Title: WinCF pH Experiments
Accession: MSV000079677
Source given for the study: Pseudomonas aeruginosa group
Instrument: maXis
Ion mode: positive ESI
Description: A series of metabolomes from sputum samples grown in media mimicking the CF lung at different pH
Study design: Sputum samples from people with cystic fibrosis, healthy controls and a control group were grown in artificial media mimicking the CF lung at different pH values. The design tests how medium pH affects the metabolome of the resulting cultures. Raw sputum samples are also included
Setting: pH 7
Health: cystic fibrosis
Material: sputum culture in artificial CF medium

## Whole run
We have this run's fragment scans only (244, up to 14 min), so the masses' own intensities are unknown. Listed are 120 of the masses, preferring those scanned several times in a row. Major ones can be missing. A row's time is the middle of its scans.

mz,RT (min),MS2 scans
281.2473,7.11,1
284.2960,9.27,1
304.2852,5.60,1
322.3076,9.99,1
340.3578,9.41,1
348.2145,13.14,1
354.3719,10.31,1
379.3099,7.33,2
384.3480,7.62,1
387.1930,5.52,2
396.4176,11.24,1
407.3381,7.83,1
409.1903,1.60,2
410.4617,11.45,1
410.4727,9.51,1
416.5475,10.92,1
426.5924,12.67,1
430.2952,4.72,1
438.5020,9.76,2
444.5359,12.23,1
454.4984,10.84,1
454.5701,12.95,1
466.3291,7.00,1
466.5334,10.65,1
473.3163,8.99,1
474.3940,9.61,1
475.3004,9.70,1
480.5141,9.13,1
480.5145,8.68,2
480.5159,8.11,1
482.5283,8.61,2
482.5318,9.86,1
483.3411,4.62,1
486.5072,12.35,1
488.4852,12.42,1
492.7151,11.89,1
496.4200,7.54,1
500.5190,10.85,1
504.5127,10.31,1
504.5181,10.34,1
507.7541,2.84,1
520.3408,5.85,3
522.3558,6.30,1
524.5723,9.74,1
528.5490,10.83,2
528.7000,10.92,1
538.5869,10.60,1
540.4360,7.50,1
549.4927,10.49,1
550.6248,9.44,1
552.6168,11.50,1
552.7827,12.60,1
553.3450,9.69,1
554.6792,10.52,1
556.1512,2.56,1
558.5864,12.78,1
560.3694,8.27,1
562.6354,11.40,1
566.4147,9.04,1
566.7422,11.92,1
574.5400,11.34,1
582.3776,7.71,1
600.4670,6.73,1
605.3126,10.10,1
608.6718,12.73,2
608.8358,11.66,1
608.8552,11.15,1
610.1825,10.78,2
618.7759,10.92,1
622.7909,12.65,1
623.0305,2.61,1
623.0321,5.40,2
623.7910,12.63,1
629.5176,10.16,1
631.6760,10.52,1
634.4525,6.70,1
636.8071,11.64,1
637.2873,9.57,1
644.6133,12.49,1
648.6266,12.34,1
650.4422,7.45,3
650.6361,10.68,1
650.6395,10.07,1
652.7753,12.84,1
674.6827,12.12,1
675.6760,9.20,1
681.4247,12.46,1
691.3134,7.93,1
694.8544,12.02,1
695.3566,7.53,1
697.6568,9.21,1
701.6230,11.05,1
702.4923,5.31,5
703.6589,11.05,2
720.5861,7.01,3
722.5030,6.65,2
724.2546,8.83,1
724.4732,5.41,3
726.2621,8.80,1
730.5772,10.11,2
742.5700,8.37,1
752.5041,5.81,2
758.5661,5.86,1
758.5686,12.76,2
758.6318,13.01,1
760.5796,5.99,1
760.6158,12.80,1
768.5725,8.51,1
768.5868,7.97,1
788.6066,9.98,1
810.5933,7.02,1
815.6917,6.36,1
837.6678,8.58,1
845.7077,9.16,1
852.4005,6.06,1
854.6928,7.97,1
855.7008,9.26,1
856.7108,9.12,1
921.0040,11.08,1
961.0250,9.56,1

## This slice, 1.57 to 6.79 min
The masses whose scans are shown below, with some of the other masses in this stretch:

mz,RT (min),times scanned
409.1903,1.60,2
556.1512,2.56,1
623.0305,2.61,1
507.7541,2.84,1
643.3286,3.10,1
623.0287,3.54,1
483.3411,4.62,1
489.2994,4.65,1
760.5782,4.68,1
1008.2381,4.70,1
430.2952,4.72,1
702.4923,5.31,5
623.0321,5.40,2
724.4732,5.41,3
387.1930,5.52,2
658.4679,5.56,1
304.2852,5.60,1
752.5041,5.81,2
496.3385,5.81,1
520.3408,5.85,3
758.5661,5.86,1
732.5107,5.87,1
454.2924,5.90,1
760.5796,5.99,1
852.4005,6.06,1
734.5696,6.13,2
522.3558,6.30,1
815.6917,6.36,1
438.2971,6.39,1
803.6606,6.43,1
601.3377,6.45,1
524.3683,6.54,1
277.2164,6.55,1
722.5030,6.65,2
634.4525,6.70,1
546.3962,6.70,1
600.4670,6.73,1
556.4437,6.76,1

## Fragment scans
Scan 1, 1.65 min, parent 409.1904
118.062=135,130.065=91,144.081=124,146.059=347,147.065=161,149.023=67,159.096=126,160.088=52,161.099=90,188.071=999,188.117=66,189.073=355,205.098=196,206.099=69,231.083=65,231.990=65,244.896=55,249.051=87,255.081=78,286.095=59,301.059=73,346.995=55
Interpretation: Composition C22H25N4O4+; not identified further. (p = 0.99). Class: Indoles and derivatives.
Fragment ions:
- 130.065 C9H8N+
- 144.081 C10H10N+
- 146.059 C7H6N4+•
- 147.065 C6H11O4+
- 149.023 C8H5O3+
- 188.071 C11H10NO2+
- 205.098 C11H13N2O2+
- 255.081 C19H11O+

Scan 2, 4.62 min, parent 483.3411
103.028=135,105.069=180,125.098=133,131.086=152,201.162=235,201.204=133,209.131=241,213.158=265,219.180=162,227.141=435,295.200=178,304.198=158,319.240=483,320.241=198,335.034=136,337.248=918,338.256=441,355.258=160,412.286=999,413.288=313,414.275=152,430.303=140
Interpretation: [M+NH4]+ of C26H43NO6; best candidate, uncertain: glycocholic acid, CC(CCC(=O)NCC(=O)O)C1CCC2C3C(O)CC4CC(O)CCC4(C)C3CC(O)C12C. (p = 0.61).
Ranked candidates for C26H43NO6 [M+NH4]+:
- glycocholic acid, CC(CCC(=O)NCC(=O)O)C1CCC2C3C(O)CC4CC(O)CCC4(C)C3CC(O)C12C 61%
- CC(CCC(=O)NCC(=O)O)C1CCC2C3(O)CCC4CC(O)CCC4(C)C3CC(O)C12C 7%
- CC(CCC(=O)NCC(=O)O)C1CCC2C3CC(O)C4C(O)CCCC4(C)C3CC(O)C12C 6%
- CC(CCC(=O)NCC(=O)O)C1CCC2C3CC(O)C4CC(O)CCC4(C)C3CC(O)C12C 4%
- not listed 22%
Fragment ions:
- 105.069 C8H9+
- 131.086 C10H11+
- 209.131 C16H17+
- 295.200 C16H27N2O3+
- 319.240 C24H31+
- 337.248 C19H33N2O3+
- 338.256 C19H34N2O3+•
- 355.258 C19H35N2O4+
- 412.286 C26H38NO3+
- 414.275 C26H38O4+•

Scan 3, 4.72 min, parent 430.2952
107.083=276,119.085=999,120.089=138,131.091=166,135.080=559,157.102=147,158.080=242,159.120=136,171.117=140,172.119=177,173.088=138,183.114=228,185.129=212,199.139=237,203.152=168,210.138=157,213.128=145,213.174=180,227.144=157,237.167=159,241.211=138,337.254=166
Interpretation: Tentative composition C26H40NO4+.

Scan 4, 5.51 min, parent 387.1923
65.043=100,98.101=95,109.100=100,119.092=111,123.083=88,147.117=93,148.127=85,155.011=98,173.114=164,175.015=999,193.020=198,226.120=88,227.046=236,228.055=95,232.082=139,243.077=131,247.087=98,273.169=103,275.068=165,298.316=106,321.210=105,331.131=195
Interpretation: Ion C21H27N2O5+, likely [M+H]+ of C21H26N2O5; structure open. This scan alone may not settle the call. (p = 0.76).
Fragment ions:
- 147.117 C11H15+
- 227.046 C12H7N2O3+
- 243.077 C13H11N2O3+

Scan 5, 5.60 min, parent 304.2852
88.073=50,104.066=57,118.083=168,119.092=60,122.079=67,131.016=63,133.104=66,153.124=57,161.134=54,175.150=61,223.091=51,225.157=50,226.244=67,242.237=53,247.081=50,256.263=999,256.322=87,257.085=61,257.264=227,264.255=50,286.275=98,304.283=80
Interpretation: Tentative composition C17H38NO3+. (p = 0.89).
Fragment ions:
- 256.263 C16H34NO+
- 286.275 C17H36NO2+
- 304.283 C17H38NO3+ (precursor)

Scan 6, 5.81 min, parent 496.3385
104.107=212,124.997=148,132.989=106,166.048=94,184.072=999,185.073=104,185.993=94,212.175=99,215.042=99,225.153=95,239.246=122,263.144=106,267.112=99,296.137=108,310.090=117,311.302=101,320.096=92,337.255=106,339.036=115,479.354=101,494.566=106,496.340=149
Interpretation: LPC 16:0, C24H50NO7P, [M+H]+; lysophosphatidylcholine by its class-specific fragments. Branching and the place of the chain on the backbone are not determined.
Fragment ions:
- 104.107 C5H14NO+
- 184.072 C5H15NO4P+
- 496.340 C24H51NO7P+ (precursor)

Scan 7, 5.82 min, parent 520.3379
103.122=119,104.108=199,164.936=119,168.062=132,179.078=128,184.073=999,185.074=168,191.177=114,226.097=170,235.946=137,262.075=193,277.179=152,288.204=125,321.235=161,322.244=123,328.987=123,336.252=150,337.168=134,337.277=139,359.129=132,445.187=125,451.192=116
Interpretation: Level 3: LPC 18:2 | C26H50NO7P | [M+H]+. Double-bond position and branching are not determined.
Fragment ions:
- 104.108 C5H14NO+
- 184.073 C5H15NO4P+
- 262.075 C14H15O3P+•
- 277.179 C17H25O3+
- 336.252 C20H34NO3+
- 337.277 C24H35N+•

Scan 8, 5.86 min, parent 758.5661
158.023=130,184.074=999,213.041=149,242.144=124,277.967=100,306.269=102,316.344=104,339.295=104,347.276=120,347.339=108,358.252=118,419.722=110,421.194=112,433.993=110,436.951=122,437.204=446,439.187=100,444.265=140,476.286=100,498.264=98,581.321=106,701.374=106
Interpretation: Level 3: PC 34:2 | C42H80NO8P | [M+H]+. Sum composition; the individual chains are not resolved.
Fragment ions:
- 184.074 C5H15NO4P+
- 213.041 C12H7NO3+•
- 444.265 C23H41O6P+•

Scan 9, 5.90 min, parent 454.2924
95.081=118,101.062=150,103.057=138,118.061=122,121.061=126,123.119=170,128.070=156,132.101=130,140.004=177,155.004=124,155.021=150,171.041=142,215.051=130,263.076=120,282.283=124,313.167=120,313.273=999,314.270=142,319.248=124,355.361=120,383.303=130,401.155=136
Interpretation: Lipid: LPE 16:0 (C21H44NO7P, [M+H]+).
Fragment ions:
- 128.070 C6H10NO2+
- 132.101 C6H14NO2+
- 155.021 C6H5NO4+•
- 171.041 C4H12O5P+
- 313.273 C19H37O3+
- 314.270 C18H36NO3+

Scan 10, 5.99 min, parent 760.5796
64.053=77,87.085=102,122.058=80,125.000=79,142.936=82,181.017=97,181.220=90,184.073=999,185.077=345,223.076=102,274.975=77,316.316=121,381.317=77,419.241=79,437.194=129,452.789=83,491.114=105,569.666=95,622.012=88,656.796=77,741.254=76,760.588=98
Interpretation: Ion C42H83NO8P+, likely [M+H]+ of C42H82NO8P; structure open. (p = 0.83). Class: Glycerophospholipids. This scan alone may not settle the call.
Fragment ions:
- 125.000 C2H6O4P+
- 184.073 C5H15NO4P+
- 223.076 C15H11O2+
- 381.317 C27H41O+
- 760.588 C42H83NO8P+ (precursor)

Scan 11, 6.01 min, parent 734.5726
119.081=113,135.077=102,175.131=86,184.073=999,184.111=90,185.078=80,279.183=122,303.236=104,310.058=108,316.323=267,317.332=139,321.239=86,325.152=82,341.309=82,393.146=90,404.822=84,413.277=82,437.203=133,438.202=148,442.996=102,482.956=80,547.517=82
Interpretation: Fragments are those of a phosphatidylcholine. Mass fits PC 32:0, C40H80NO8P, as [M+H]+. Sum composition; the individual chains are not resolved.
Fragment ions:
- 184.073 C5H15NO4P+
- 184.111 C13H14N+
- 279.183 C16H25NO3+•
- 316.323 C19H42NO2+
- 547.517 C33H72O3P+

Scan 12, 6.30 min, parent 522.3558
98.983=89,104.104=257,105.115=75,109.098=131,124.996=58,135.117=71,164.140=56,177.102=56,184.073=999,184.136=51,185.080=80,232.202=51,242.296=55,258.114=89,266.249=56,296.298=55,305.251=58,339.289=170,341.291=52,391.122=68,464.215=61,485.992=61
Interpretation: Composition C26H53NO7P+; not identified further. (p = 0.99).
Fragment ions:
- 98.983 H4O4P+
- 135.117 C10H15+
- 184.073 C5H15NO4P+
- 185.080 C9H13O4+
- 266.249 C17H32NO+
- 339.289 C21H39O3+

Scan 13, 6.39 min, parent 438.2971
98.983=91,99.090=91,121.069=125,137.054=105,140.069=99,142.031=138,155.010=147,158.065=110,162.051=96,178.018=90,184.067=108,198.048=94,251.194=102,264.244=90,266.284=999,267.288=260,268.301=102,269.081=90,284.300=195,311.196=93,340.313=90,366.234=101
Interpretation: Tentative composition C21H45NO6P+. (p = 0.54).
Fragment ions:
- 155.010 C3H8O5P+
- 266.284 C18H36N+
- 311.196 C14H32O5P+
- 366.234 C21H35O3P+•

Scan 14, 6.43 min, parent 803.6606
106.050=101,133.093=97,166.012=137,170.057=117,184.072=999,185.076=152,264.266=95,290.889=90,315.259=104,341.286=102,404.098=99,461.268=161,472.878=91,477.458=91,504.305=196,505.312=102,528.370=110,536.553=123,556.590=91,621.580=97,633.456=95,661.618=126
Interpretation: Tentatively the lipid SM 40:0;O4 (C45H93N2O8P, [M+H-H2O]+). (p = 0.57).
Fragment ions:
- 106.050 C3H8NO3+
- 170.057 C4H13NO4P+
- 341.286 C24H37O+
- 633.456 C33H66N2O7P+

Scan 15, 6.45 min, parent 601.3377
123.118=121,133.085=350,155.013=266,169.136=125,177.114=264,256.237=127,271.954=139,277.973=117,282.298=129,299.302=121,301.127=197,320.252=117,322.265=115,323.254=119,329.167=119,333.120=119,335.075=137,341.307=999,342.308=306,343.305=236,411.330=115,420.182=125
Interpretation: Composition C27H54O12P+; not identified further. This scan alone may not settle the call.

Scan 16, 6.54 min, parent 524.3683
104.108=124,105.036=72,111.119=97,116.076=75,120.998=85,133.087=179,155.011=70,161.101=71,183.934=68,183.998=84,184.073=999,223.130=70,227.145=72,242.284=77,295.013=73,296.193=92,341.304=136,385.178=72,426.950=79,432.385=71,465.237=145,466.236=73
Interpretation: LPC 18:0, C26H54NO7P, [M+H]+; lysophosphatidylcholine by its class-specific fragments.
Fragment ions:
- 104.108 C5H14NO+
- 184.073 C5H15NO4P+
- 242.284 C16H36N+
- 341.304 C21H41O3+

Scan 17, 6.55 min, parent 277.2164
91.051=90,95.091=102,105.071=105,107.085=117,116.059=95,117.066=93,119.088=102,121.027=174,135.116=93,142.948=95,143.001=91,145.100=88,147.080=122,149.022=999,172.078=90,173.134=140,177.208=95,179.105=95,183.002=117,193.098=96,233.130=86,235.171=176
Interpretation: Tentative composition C18H29O2+. Some main peaks are unassigned, so the spectrum may be mixed.

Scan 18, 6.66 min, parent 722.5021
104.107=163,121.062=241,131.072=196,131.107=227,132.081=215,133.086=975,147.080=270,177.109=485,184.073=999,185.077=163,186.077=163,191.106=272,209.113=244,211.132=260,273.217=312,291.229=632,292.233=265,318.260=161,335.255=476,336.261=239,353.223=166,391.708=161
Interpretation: By mass alone: 132.081 C9H10N+, 131.107 C7H15O2+, 104.107 C5H14NO+. No confident formula. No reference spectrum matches.

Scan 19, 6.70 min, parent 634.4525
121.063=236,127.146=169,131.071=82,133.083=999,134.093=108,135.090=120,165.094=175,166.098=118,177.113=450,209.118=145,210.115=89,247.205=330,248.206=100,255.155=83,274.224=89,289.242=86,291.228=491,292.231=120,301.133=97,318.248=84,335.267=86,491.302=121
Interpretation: Composition C33H64NO10+; not identified further. Some main peaks are unassigned, so the spectrum may be mixed.

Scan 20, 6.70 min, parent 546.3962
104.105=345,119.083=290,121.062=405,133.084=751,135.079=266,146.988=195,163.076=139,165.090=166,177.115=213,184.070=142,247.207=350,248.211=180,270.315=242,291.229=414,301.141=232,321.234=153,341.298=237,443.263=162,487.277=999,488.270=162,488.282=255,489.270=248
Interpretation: Tentative composition C29H56NO8+. This scan alone may not settle the call. Some main peaks are unassigned, so the spectrum may be mixed.

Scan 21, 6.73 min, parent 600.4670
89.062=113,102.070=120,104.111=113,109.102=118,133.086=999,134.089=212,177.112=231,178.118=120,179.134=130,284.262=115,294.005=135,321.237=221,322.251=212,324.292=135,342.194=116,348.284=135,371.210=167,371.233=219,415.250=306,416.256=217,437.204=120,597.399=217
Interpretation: Composition C30H66NO10+; not identified further.

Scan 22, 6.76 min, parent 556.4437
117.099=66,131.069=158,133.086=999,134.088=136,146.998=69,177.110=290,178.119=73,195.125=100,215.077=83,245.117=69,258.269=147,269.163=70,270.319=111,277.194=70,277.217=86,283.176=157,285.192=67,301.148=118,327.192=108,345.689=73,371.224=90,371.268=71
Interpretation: Ion C28H62NO9+, likely [M+NH4]+ of C28H58O9; structure open. (p = 0.90).
Ranked candidates for C28H58O9 [M+NH4]+:
- Octaethylene glycol monododecyl ether, CCCCCCCCCCCCOCCOCCOCCOCCOCCOCCOCCOCCO 50%
- not listed 50%
Fragment ions:
- 133.086 C6H13O3+
- 215.077 C6H15O8+
- 277.194 C21H25+
- 277.217 C18H29O2+
- 283.176 C12H27O7+
- 301.148 C11H25O9+

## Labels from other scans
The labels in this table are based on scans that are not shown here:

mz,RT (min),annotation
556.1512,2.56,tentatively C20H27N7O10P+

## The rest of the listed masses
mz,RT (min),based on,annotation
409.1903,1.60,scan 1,C22H25N4O4+
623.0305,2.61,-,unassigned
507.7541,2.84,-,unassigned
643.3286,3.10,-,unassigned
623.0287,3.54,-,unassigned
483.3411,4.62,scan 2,"tentatively glycocholic acid, C26H43NO6 [M+NH4]+"
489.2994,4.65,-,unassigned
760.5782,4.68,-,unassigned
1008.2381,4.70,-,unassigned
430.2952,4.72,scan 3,tentatively C26H40NO4+
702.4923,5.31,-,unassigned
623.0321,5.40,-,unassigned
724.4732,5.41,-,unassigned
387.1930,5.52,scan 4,probably C21H26N2O5 [M+H]+
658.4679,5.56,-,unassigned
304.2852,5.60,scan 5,tentatively C17H38NO3+
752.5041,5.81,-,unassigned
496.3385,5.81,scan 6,"LPC 16:0, C24H50NO7P [M+H]+"
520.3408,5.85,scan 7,"LPC 18:2, C26H50NO7P [M+H]+"
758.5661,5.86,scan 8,"PC 34:2, C42H80NO8P [M+H]+"
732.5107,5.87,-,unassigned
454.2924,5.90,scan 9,"LPE 16:0, C21H44NO7P [M+H]+"
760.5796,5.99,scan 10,probably C42H82NO8P [M+H]+
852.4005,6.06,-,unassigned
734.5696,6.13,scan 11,"PC 32:0, C40H80NO8P [M+H]+"
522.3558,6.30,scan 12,C26H53NO7P+
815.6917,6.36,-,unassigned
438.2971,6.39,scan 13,tentatively C21H45NO6P+
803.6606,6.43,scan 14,"tentatively SM 40:0;O4, C45H93N2O8P [M+H-H2O]+"
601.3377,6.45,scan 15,probably C27H54O12P+
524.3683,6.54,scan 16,"LPC 18:0, C26H54NO7P [M+H]+"
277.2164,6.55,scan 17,tentatively C18H29O2+ (the spectrum may be mixed)
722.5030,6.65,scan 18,unassigned
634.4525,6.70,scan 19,probably C33H64NO10+ (the spectrum may be mixed)
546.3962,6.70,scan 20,tentatively C29H56NO8+ (the spectrum may be mixed)
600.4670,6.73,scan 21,probably C30H66NO10+
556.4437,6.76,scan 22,probably C28H58O9 [M+NH4]+